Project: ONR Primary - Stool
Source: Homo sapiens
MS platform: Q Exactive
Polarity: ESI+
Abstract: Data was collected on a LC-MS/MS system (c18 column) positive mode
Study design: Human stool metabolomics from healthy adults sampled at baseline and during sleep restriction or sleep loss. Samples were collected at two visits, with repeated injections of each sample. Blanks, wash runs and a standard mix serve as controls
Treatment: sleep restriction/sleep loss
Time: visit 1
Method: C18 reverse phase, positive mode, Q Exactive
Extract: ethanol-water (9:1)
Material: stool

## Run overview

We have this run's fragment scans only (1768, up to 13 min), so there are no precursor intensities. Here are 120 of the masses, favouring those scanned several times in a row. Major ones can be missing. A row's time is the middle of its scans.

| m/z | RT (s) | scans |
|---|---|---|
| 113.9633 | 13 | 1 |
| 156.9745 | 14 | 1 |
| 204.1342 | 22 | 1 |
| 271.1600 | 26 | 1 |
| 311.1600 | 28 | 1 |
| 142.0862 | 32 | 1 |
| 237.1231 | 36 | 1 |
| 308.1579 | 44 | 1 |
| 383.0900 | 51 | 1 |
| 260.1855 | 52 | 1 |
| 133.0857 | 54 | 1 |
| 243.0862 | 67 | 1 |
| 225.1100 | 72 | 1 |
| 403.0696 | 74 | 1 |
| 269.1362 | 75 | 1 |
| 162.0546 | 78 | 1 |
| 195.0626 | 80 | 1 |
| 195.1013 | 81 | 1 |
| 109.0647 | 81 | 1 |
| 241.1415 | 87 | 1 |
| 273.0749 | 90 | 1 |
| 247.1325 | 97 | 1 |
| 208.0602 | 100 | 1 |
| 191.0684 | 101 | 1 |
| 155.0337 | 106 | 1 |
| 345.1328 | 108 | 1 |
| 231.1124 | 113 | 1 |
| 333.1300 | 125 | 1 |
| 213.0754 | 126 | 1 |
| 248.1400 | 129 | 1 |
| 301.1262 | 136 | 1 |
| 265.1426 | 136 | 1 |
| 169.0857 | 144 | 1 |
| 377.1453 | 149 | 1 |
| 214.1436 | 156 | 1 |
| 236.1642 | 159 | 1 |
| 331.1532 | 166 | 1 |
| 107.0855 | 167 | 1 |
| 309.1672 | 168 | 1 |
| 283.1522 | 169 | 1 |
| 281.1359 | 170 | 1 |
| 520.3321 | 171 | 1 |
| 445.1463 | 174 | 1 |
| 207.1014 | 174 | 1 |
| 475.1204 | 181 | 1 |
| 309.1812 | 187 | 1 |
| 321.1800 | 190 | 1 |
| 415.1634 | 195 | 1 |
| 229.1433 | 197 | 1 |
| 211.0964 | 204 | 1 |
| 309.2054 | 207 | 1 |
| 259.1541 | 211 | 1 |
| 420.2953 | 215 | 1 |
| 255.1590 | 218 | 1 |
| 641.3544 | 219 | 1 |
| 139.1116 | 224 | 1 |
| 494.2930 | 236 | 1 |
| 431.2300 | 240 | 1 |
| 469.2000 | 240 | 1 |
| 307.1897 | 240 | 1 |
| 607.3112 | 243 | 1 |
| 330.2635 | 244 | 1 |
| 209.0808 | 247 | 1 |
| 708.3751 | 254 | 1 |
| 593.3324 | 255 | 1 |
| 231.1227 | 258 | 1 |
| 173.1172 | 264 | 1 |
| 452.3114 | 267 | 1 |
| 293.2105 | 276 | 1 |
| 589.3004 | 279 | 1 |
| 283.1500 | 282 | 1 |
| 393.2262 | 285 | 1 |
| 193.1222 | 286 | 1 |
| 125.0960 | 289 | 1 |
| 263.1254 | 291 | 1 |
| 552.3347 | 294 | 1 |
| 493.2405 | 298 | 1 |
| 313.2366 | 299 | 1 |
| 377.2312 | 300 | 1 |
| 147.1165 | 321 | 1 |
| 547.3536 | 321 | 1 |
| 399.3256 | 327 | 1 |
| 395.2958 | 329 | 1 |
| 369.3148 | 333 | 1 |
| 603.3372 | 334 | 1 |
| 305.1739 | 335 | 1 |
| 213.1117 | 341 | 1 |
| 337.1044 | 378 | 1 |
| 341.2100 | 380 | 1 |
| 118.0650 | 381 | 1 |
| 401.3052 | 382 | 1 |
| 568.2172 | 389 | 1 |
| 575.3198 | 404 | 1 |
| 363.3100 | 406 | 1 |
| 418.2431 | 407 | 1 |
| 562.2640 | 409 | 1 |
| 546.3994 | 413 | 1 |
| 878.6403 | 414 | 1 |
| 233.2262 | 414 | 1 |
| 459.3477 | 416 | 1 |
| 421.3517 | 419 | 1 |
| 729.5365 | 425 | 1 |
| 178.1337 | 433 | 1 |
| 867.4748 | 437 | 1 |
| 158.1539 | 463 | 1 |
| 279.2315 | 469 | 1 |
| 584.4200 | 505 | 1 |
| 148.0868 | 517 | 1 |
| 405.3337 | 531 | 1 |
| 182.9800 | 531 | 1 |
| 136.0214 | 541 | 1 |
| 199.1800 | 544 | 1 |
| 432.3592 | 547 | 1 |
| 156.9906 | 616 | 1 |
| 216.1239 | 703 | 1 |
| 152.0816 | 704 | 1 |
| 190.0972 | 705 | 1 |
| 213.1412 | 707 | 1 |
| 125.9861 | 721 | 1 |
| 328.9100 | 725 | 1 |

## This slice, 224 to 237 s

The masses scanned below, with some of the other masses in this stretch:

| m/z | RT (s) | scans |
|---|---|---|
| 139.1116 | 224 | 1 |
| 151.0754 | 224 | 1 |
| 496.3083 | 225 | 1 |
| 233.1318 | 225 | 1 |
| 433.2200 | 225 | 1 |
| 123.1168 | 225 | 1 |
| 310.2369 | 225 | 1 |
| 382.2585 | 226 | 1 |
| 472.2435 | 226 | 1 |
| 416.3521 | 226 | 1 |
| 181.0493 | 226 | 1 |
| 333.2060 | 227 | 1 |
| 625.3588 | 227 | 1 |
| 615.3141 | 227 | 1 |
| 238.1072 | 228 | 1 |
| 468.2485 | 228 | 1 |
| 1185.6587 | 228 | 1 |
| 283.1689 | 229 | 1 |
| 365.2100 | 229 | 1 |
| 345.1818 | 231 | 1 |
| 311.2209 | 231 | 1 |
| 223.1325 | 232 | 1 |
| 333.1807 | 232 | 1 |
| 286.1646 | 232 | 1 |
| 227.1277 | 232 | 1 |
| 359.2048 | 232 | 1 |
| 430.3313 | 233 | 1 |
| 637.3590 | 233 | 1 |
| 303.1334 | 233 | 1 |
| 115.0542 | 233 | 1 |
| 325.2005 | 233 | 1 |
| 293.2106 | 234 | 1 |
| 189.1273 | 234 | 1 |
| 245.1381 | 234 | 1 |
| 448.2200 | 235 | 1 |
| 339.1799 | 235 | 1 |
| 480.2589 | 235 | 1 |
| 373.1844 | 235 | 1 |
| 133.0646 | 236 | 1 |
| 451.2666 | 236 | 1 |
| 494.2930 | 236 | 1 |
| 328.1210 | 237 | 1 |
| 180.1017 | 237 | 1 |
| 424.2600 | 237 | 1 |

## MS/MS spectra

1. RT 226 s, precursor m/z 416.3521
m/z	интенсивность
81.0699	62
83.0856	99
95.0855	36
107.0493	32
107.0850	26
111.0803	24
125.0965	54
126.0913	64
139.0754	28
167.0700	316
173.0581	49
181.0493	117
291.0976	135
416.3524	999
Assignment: Small ions: 126.0913 C7H12NO+, 125.0965 C8H13O+, 111.0803 C7H11O+, 107.0850 C8H11+, 107.0493 C7H7O+, 95.0855 C7H11+, 83.0856 C6H11+, 81.0699 C6H9+.

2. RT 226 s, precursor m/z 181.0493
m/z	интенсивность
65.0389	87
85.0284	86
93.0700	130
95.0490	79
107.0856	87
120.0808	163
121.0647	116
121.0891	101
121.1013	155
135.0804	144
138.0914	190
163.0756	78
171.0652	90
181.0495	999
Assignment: Precursor loses C3H2O3 to 95.0490. Small ions: 121.0647 C8H9O+, 95.0490 C6H7O+, 93.0700 C7H9+, 85.0284 C4H5O2+, 65.0389 C5H5+.

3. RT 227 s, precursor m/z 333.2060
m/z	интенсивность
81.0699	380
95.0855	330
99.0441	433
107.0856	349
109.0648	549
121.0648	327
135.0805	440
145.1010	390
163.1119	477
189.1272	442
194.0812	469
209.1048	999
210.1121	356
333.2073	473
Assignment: Ion formula C20H29O4+; adduct and structure open.
Peak assignments:
  333.2073 C20H29O4+ (precursor)
  189.1272 C13H17O+
  163.1119 C11H15O+
  145.1010 C11H13+
  135.0805 C9H11O+
  121.0648 C8H9O+
  109.0648 C7H9O+
  107.0856 C8H11+
  99.0441 C5H7O2+
  95.0855 C7H11+
  81.0699 C6H9+

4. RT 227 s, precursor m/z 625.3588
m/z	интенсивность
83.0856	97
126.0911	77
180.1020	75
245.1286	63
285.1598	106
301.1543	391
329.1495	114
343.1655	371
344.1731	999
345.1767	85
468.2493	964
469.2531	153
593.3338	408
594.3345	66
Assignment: Ion C34H49N4O7+, likely [M+H]+ of C34H48N4O7; structure open.
Peak assignments:
  593.3338 C33H45N4O6+
  468.2493 C26H34N3O5+
  344.1731 C19H24N2O4+•
  343.1655 C19H23N2O4+
  329.1495 C18H21N2O4+
  301.1543 C17H21N2O3+
  285.1598 C17H21N2O2+
  245.1286 C14H17N2O2+
  180.1020 C10H14NO2+
  126.0911 C7H12NO+
  83.0856 C6H11+

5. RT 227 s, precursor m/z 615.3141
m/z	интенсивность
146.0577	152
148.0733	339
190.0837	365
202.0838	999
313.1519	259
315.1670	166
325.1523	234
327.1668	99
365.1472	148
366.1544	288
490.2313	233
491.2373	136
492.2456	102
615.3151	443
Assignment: [M+Na]+ of C33H44N4O6; best candidate, uncertain: Urobilinogen, CCC1=C(C)C(Cc2[nH]c(Cc3[nH]c(CC4NC(=O)C(C)=C4CC)c(C)c3CCC(=O)O)c(CCC(=O)O)c2C)NC1=O. Class: Tetrapyrroles and derivatives.
Candidates for C33H44N4O6 [M+Na]+, with the chance of each:
  64% Urobilinogen, CCC1=C(C)C(Cc2[nH]c(Cc3[nH]c(CC4NC(=O)C(C)=C4CC)c(C)c3CCC(=O)O)c(CCC(=O)O)c2C)NC1=O
  4% CCC1=C(C)C(Cc2[nH]c(Cc3[nH]c(CC4NC(=O)C(CC)=C4C)c(C)c3CCC(=O)O)c(CCC(=O)O)c2C)NC1=O
  32% none of these
Peak assignments:
  615.3151 C33H44N4NaO6+ (precursor)
  492.2456 C26H35N3NaO5+
  491.2373 C26H34N3NaO5+•
  490.2313 C26H33N3NaO5+
  365.1472 C19H22N2NaO4+
  325.1523 C17H22N2NaO3+
  313.1519 C16H22N2NaO3+
  202.0838 C10H13NNaO2+
  190.0837 C9H13NNaO2+
  148.0733 C7H11NNaO+
  146.0577 C7H9NNaO+

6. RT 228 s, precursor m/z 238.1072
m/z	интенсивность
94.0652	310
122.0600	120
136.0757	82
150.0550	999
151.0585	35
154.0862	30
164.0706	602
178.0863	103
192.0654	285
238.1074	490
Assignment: Ion formula C12H16NO4+; adduct and structure open.
Peak assignments:
  238.1074 C12H16NO4+ (precursor)
  192.0654 C10H10NO3+
  178.0863 C10H12NO2+
  164.0706 C9H10NO2+
  150.0550 C8H8NO2+
  136.0757 C8H10NO+
  122.0600 C7H8NO+
  94.0652 C6H8N+

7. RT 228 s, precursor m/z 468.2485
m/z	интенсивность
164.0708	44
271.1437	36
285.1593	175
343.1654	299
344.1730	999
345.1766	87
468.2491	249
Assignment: Ranked ion formulas (unconfirmed): C26H34N3O5+ 0.84. Top candidate: [M+H]+ of C26H33N3O5. Under C26H34N3O5+: peaks explained: 343.1654 C19H23N2O4+, 285.1593 C17H21N2O2+, 164.0708 C9H10NO2+.

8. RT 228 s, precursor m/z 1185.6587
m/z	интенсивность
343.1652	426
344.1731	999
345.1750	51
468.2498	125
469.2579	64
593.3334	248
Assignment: Elutes with scan 5, and together they fit one molecule, C33H44N4O6, as [M+Na]+ there and [2M+H]+ here. [2M+H]+ of C33H44N4O6; best candidate, uncertain: Urobilinogen, CCC1=C(C)C(Cc2[nH]c(Cc3[nH]c(CC4NC(=O)C(C)=C4CC)c(C)c3CCC(=O)O)c(CCC(=O)O)c2C)NC1=O. Class: Tetrapyrroles and derivatives. Another ion of the same compound would help confirm this.
Peak assignments:
  469.2579 C28H37O6+
  343.1652 C19H23N2O4+

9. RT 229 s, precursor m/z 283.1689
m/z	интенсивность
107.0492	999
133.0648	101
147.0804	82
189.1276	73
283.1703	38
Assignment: Ion formula C19H23O2+; adduct and structure open.
Peak assignments:
  283.1703 C19H23O2+ (precursor)
  189.1276 C13H17O+
  147.0804 C10H11O+
  133.0648 C9H9O+
  107.0492 C7H7O+

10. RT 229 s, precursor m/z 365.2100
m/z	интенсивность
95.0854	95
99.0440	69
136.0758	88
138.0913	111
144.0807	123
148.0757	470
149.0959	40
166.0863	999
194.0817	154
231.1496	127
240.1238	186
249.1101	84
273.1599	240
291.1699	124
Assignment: Small ions: 144.0807 C10H10N+, 138.0913 C8H12NO+, 136.0758 C8H10NO+, 99.0440 C5H7O2+, 95.0854 C7H11+.

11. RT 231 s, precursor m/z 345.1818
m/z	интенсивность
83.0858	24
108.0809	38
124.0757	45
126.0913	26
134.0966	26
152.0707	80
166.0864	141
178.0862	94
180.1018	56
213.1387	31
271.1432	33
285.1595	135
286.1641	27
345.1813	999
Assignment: Ion formula probably C19H25N2O4+.
Candidates for C19H24N2O4 [M+H]+, with the chance of each:
  26% CC1=NC(=Cc2[nH]c(C)c(CCC(=O)O)c2C)C(C)=C1CCC(=O)O
  74% none of these
Peak assignments:
  345.1813 C19H25N2O4+ (precursor)
  285.1595 C17H21N2O2+
  271.1432 C16H19N2O2+
  213.1387 C14H17N2+
  180.1018 C10H14NO2+
  178.0862 C10H12NO2+
  166.0864 C9H12NO2+
  152.0707 C8H10NO2+
  134.0966 C9H12N+
  126.0913 C7H12NO+
  124.0757 C7H10NO+
  108.0809 C7H10N+
  83.0858 C6H11+

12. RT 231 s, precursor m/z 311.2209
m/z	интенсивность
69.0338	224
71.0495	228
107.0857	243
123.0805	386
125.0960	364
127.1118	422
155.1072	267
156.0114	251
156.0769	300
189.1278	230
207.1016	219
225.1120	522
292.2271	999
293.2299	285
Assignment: Ion formula C18H31O4+; adduct and structure open. A better scan would help confirm this.
Peak assignments:
  225.1120 C12H17O4+
  155.1072 C9H15O2+
  127.1118 C8H15O+
  125.0960 C8H13O+
  123.0805 C8H11O+
  107.0857 C8H11+
  71.0495 C4H7O+
  69.0338 C4H5O+

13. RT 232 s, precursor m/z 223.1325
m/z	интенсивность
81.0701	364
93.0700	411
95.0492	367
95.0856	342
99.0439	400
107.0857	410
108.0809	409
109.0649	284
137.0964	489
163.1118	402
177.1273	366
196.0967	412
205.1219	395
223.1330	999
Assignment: Ion formula C13H19O3+; adduct and structure open.
Peak assignments:
  223.1330 C13H19O3+ (precursor)
  205.1219 C13H17O2+
  177.1273 C12H17O+
  163.1118 C11H15O+
  137.0964 C9H13O+
  109.0649 C7H9O+
  107.0857 C8H11+
  99.0439 C5H7O2+
  95.0856 C7H11+
  95.0492 C6H7O+
  93.0700 C7H9+
  81.0701 C6H9+

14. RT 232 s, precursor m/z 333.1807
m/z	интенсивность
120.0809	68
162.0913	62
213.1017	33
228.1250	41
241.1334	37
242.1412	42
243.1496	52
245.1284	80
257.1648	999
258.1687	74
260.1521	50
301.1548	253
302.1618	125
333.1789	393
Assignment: Ion C18H25N2O4+, likely [M+H]+ of C18H24N2O4; structure open.
Peak assignments:
  333.1789 C18H25N2O4+ (precursor)
  302.1618 C17H22N2O3+•
  301.1548 C17H21N2O3+
  257.1648 C16H21N2O+
  245.1284 C14H17N2O2+
  243.1496 C15H19N2O+
  162.0913 C10H12NO+
  120.0809 C8H10N+

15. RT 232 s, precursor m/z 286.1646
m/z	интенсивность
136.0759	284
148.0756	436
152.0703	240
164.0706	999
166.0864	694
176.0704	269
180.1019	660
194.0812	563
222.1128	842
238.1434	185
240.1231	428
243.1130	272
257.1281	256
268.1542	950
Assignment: Ion C14H24NO5+, likely [M+H]+ of C14H23NO5; structure open.
Peak assignments:
  268.1542 C14H22NO4+
  240.1231 C12H18NO4+
  238.1434 C13H20NO3+
  222.1128 C12H16NO3+
  180.1019 C10H14NO2+
  166.0864 C9H12NO2+
  152.0703 C8H10NO2+
  148.0756 C9H10NO+
  136.0759 C8H10NO+

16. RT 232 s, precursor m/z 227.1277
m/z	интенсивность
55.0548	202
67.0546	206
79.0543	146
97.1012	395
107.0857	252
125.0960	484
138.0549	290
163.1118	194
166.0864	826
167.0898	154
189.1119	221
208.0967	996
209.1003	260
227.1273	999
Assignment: Ion formula C12H19O4+; adduct and structure open. A better scan would help confirm this.
Peak assignments:
  227.1273 C12H19O4+ (precursor)
  189.1119 C9H17O4+
  163.1118 C11H15O+
  125.0960 C8H13O+
  107.0857 C8H11+
  97.1012 C7H13+
  79.0543 C6H7+
  67.0546 C5H7+
  55.0548 C4H7+

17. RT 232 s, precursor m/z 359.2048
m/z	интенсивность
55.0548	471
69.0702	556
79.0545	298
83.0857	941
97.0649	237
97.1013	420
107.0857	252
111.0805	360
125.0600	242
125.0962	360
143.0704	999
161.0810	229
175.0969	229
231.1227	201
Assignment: Ion formula probably C18H31O7+. A better scan would help confirm this.
Peak assignments:
  231.1227 C11H19O5+
  175.0969 C8H15O4+
  161.0810 C7H13O4+
  143.0704 C7H11O3+
  125.0962 C8H13O+
  125.0600 C7H9O2+
  111.0805 C7H11O+
  107.0857 C8H11+
  97.1013 C7H13+
  97.0649 C6H9O+
  83.0857 C6H11+
  79.0545 C6H7+
  69.0702 C5H9+
  55.0548 C4H7+

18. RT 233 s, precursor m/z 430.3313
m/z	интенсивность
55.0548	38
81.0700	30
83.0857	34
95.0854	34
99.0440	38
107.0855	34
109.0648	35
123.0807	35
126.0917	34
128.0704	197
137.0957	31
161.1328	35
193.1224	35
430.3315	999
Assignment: Ion formula probably C27H44NO3+.
Peak assignments:
  430.3315 C27H44NO3+ (precursor)
  193.1224 C12H17O2+
  161.1328 C12H17+
  137.0957 C9H13O+
  128.0704 C6H10NO2+
  126.0917 C7H12NO+
  123.0807 C8H11O+
  109.0648 C7H9O+
  107.0855 C8H11+
  99.0440 C5H7O2+
  95.0854 C7H11+
  83.0857 C6H11+
  81.0700 C6H9+
  55.0548 C4H7+

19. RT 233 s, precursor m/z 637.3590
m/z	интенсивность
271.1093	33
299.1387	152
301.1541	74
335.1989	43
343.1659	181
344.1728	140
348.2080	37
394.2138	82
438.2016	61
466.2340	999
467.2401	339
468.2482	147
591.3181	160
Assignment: Ion formula probably C35H49N4O7+.
Peak assignments:
  591.3181 C33H43N4O6+
  468.2482 C26H34N3O5+
  466.2340 C26H32N3O5+
  438.2016 C24H28N3O5+
  344.1728 C19H24N2O4+•
  343.1659 C19H23N2O4+
  301.1541 C17H21N2O3+
  299.1387 C17H19N2O3+

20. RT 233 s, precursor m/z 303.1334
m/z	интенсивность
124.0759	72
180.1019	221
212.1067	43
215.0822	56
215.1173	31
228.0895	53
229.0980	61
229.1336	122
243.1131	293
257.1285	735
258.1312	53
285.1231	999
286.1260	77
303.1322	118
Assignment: Ion C16H19N2O4+, likely [M+H]+ of C16H18N2O4; structure open.
Candidates for C16H18N2O4 [M+H]+, with the chance of each:
  32% C=CC1=C(C)C(=CC2=C(C)C(CCC(=O)O)C(=O)N2)NC1=O
  32% C=CC1=C(C)C(=O)NC1=CC1=C(C)C(CCC(=O)O)C(=O)N1
  36% none of these
Peak assignments:
  303.1322 C16H19N2O4+ (precursor)
  285.1231 C16H17N2O3+
  257.1285 C15H17N2O2+
  243.1131 C14H15N2O2+
  229.1336 C14H17N2O+
  229.0980 C13H13N2O2+
  215.0822 C12H11N2O2+
  212.1067 C14H14NO+
  180.1019 C10H14NO2+
  124.0759 C7H10NO+

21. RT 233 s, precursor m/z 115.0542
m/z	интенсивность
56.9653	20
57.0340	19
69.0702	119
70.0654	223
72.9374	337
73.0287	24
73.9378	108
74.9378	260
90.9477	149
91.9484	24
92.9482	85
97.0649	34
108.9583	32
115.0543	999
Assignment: No confident match or formula.

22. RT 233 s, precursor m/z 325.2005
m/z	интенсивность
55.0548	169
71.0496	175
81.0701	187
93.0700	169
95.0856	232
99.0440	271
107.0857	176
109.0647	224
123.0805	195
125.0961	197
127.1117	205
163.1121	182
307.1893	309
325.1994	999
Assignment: Ion formula C18H29O5+; adduct and structure open.
Peak assignments:
  325.1994 C18H29O5+ (precursor)
  307.1893 C18H27O4+
  163.1121 C11H15O+
  127.1117 C8H15O+
  125.0961 C8H13O+
  123.0805 C8H11O+
  109.0647 C7H9O+
  107.0857 C8H11+
  99.0440 C5H7O2+
  95.0856 C7H11+
  93.0700 C7H9+
  81.0701 C6H9+
  71.0496 C4H7O+
  55.0548 C4H7+

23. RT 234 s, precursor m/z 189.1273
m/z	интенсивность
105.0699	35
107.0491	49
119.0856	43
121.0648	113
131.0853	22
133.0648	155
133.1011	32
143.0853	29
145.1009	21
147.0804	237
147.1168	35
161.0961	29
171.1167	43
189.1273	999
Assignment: Ion formula C13H17O+; adduct and structure open.
Peak assignments:
  189.1273 C13H17O+ (precursor)
  171.1167 C13H15+
  161.0961 C11H13O+
  147.1168 C11H15+
  147.0804 C10H11O+
  145.1009 C11H13+
  143.0853 C11H11+
  133.1011 C10H13+
  133.0648 C9H9O+
  131.0853 C10H11+
  121.0648 C8H9O+
  119.0856 C9H11+
  107.0491 C7H7O+
  105.0699 C8H9+

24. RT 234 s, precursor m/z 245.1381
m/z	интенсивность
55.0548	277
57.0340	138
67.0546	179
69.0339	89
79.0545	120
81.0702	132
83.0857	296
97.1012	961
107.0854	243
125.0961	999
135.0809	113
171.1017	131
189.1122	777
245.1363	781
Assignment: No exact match. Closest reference: Diethyl 2-methyl-3-oxosuccinate, CCOC(=O)C(=O)C(C)C(=O)OCC ([M+H]+ 203.0914), shifted by +42.0470 (+C3H6). Likely C12H20O5, observed as [M+H]+. Treat the relationship as a lead only.
Peak assignments:
  245.1363 C12H21O5+ (precursor)
  189.1122 C9H17O4+
  171.1017 C9H15O3+
  135.0809 C9H11O+
  125.0961 C8H13O+
  107.0854 C8H11+
  97.1012 C7H13+
  83.0857 C6H11+
  81.0702 C6H9+
  79.0545 C6H7+
  69.0339 C4H5O+
  67.0546 C5H7+
  57.0340 C3H5O+
  55.0548 C4H7+

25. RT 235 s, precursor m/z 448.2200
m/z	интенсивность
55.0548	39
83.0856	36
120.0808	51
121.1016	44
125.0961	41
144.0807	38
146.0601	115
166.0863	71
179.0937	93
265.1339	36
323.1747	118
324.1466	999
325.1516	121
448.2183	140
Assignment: Ranked ion formulas (unconfirmed): C24H31N3NaO4+ 0.10. Small ions: 120.0808 C8H10N+.

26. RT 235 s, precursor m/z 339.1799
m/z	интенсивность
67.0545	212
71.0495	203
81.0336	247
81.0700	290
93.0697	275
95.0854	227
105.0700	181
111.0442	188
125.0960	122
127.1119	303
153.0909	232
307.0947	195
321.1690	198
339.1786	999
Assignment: Precursor loses H2O to 321.1690. Small ions: 127.1119 C8H15O+, 125.0960 C8H13O+, 111.0442 C6H7O2+, 105.0700 C8H9+, 95.0854 C7H11+, 93.0697 C7H9+, 81.0700 C6H9+, 81.0336 C5H5O+, 71.0495 C4H7O+, 67.0545 C5H7+.

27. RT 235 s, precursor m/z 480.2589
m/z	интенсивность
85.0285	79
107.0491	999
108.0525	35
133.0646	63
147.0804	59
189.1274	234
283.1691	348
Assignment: [M+NH4]+, C25H34O8, OCC1OC(OC(CCCCc2ccc(O)cc2)CCc2ccc(O)cc2)C(O)C(O)C1O, 2-[1,7-bis(4-hydroxyphenyl)heptan-3-yloxy]-6-(hydroxymethyl)oxane-3,4,5-triol [level 2] No standard was run, so an isomer is possible.
Peak assignments:
  283.1691 C19H23O2+
  189.1274 C13H17O+
  147.0804 C10H11O+
  133.0646 C9H9O+
  107.0491 C7H7O+
  85.0285 C4H5O2+

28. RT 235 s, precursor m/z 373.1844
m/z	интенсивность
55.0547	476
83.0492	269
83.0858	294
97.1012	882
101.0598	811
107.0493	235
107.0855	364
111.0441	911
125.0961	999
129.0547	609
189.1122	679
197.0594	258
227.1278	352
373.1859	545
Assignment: Ranked ion formulas (unconfirmed): C18H29O8+ 0.58. Under C18H29O8+: assigned product ions: 227.1278 C12H19O4+, 197.0594 C13H9O2+, 189.1122 C9H17O4+, 129.0547 C6H9O3+, 125.0961 C8H13O+, 111.0441 C6H7O2+, 107.0855 C8H11+, 107.0493 C7H7O+, 101.0598 C5H9O2+, 97.1012 C7H13+, 83.0858 C6H11+, 83.0492 C5H7O+, 55.0547 C4H7+. Precursor loses C6H10O4 to 227.1278.

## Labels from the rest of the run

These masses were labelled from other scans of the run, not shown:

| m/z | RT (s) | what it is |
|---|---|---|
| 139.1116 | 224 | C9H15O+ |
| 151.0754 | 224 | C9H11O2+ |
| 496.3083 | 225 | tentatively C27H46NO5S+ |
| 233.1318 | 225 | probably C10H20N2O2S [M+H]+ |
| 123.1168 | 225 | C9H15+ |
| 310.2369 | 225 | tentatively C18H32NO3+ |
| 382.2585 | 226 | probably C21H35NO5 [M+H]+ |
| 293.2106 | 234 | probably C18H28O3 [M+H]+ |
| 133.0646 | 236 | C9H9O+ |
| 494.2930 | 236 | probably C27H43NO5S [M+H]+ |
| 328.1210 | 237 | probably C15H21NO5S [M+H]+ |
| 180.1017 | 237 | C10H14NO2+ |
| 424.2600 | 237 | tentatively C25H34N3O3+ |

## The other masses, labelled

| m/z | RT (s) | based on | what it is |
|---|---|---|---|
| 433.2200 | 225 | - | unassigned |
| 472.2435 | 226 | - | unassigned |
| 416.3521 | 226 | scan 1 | unassigned |
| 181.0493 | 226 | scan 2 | unassigned |
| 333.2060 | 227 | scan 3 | C20H29O4+ |
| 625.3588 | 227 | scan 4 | probably C34H48N4O7 [M+H]+ |
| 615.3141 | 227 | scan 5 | tentatively Urobilinogen, C33H44N4O6 [M+Na]+ |
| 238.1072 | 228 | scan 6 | C12H16NO4+ |
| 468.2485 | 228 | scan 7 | unassigned |
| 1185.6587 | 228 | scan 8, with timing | probably [2M+H]+ of the molecule that gives 615.3141 (tentatively Urobilinogen) |
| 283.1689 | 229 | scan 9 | C19H23O2+ |
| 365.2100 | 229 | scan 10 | unassigned |
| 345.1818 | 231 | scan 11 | tentatively C19H25N2O4+ |
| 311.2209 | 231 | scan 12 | probably C18H31O4+ |
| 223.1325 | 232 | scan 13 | C13H19O3+ |
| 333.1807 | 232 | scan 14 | probably C18H24N2O4 [M+H]+ |
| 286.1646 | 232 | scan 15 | probably C14H23NO5 [M+H]+ |
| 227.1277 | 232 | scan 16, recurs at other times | probably C12H19O4+ (perhaps background, or a peak's tail) |
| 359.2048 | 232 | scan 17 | tentatively C18H31O7+ |
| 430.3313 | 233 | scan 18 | tentatively C27H44NO3+ |
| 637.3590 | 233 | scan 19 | tentatively C35H49N4O7+ |
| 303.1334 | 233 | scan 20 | probably C16H18N2O4 [M+H]+ |
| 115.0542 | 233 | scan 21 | unassigned |
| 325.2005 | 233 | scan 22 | C18H29O5+ |
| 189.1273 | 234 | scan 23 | C13H17O+ |
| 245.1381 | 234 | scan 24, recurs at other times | probably C12H20O5 [M+H]+ (perhaps background, or a peak's tail) |
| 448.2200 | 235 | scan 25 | unassigned |
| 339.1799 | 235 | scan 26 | unassigned |
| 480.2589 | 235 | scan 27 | putatively 2-[1,7-bis(4-hydroxyphenyl)heptan-3-yloxy]-6-(hydroxymethyl)oxane-3,4,5-triol or an isomer, C25H34O8 [M+NH4]+ |
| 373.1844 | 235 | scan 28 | unassigned |
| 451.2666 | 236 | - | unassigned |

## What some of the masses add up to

- At 227 s, 2 masses probably come from one molecule, tentatively Urobilinogen (C33H44N4O6): 615.3141 [M+Na]+ and 1185.6587 [2M+H]+.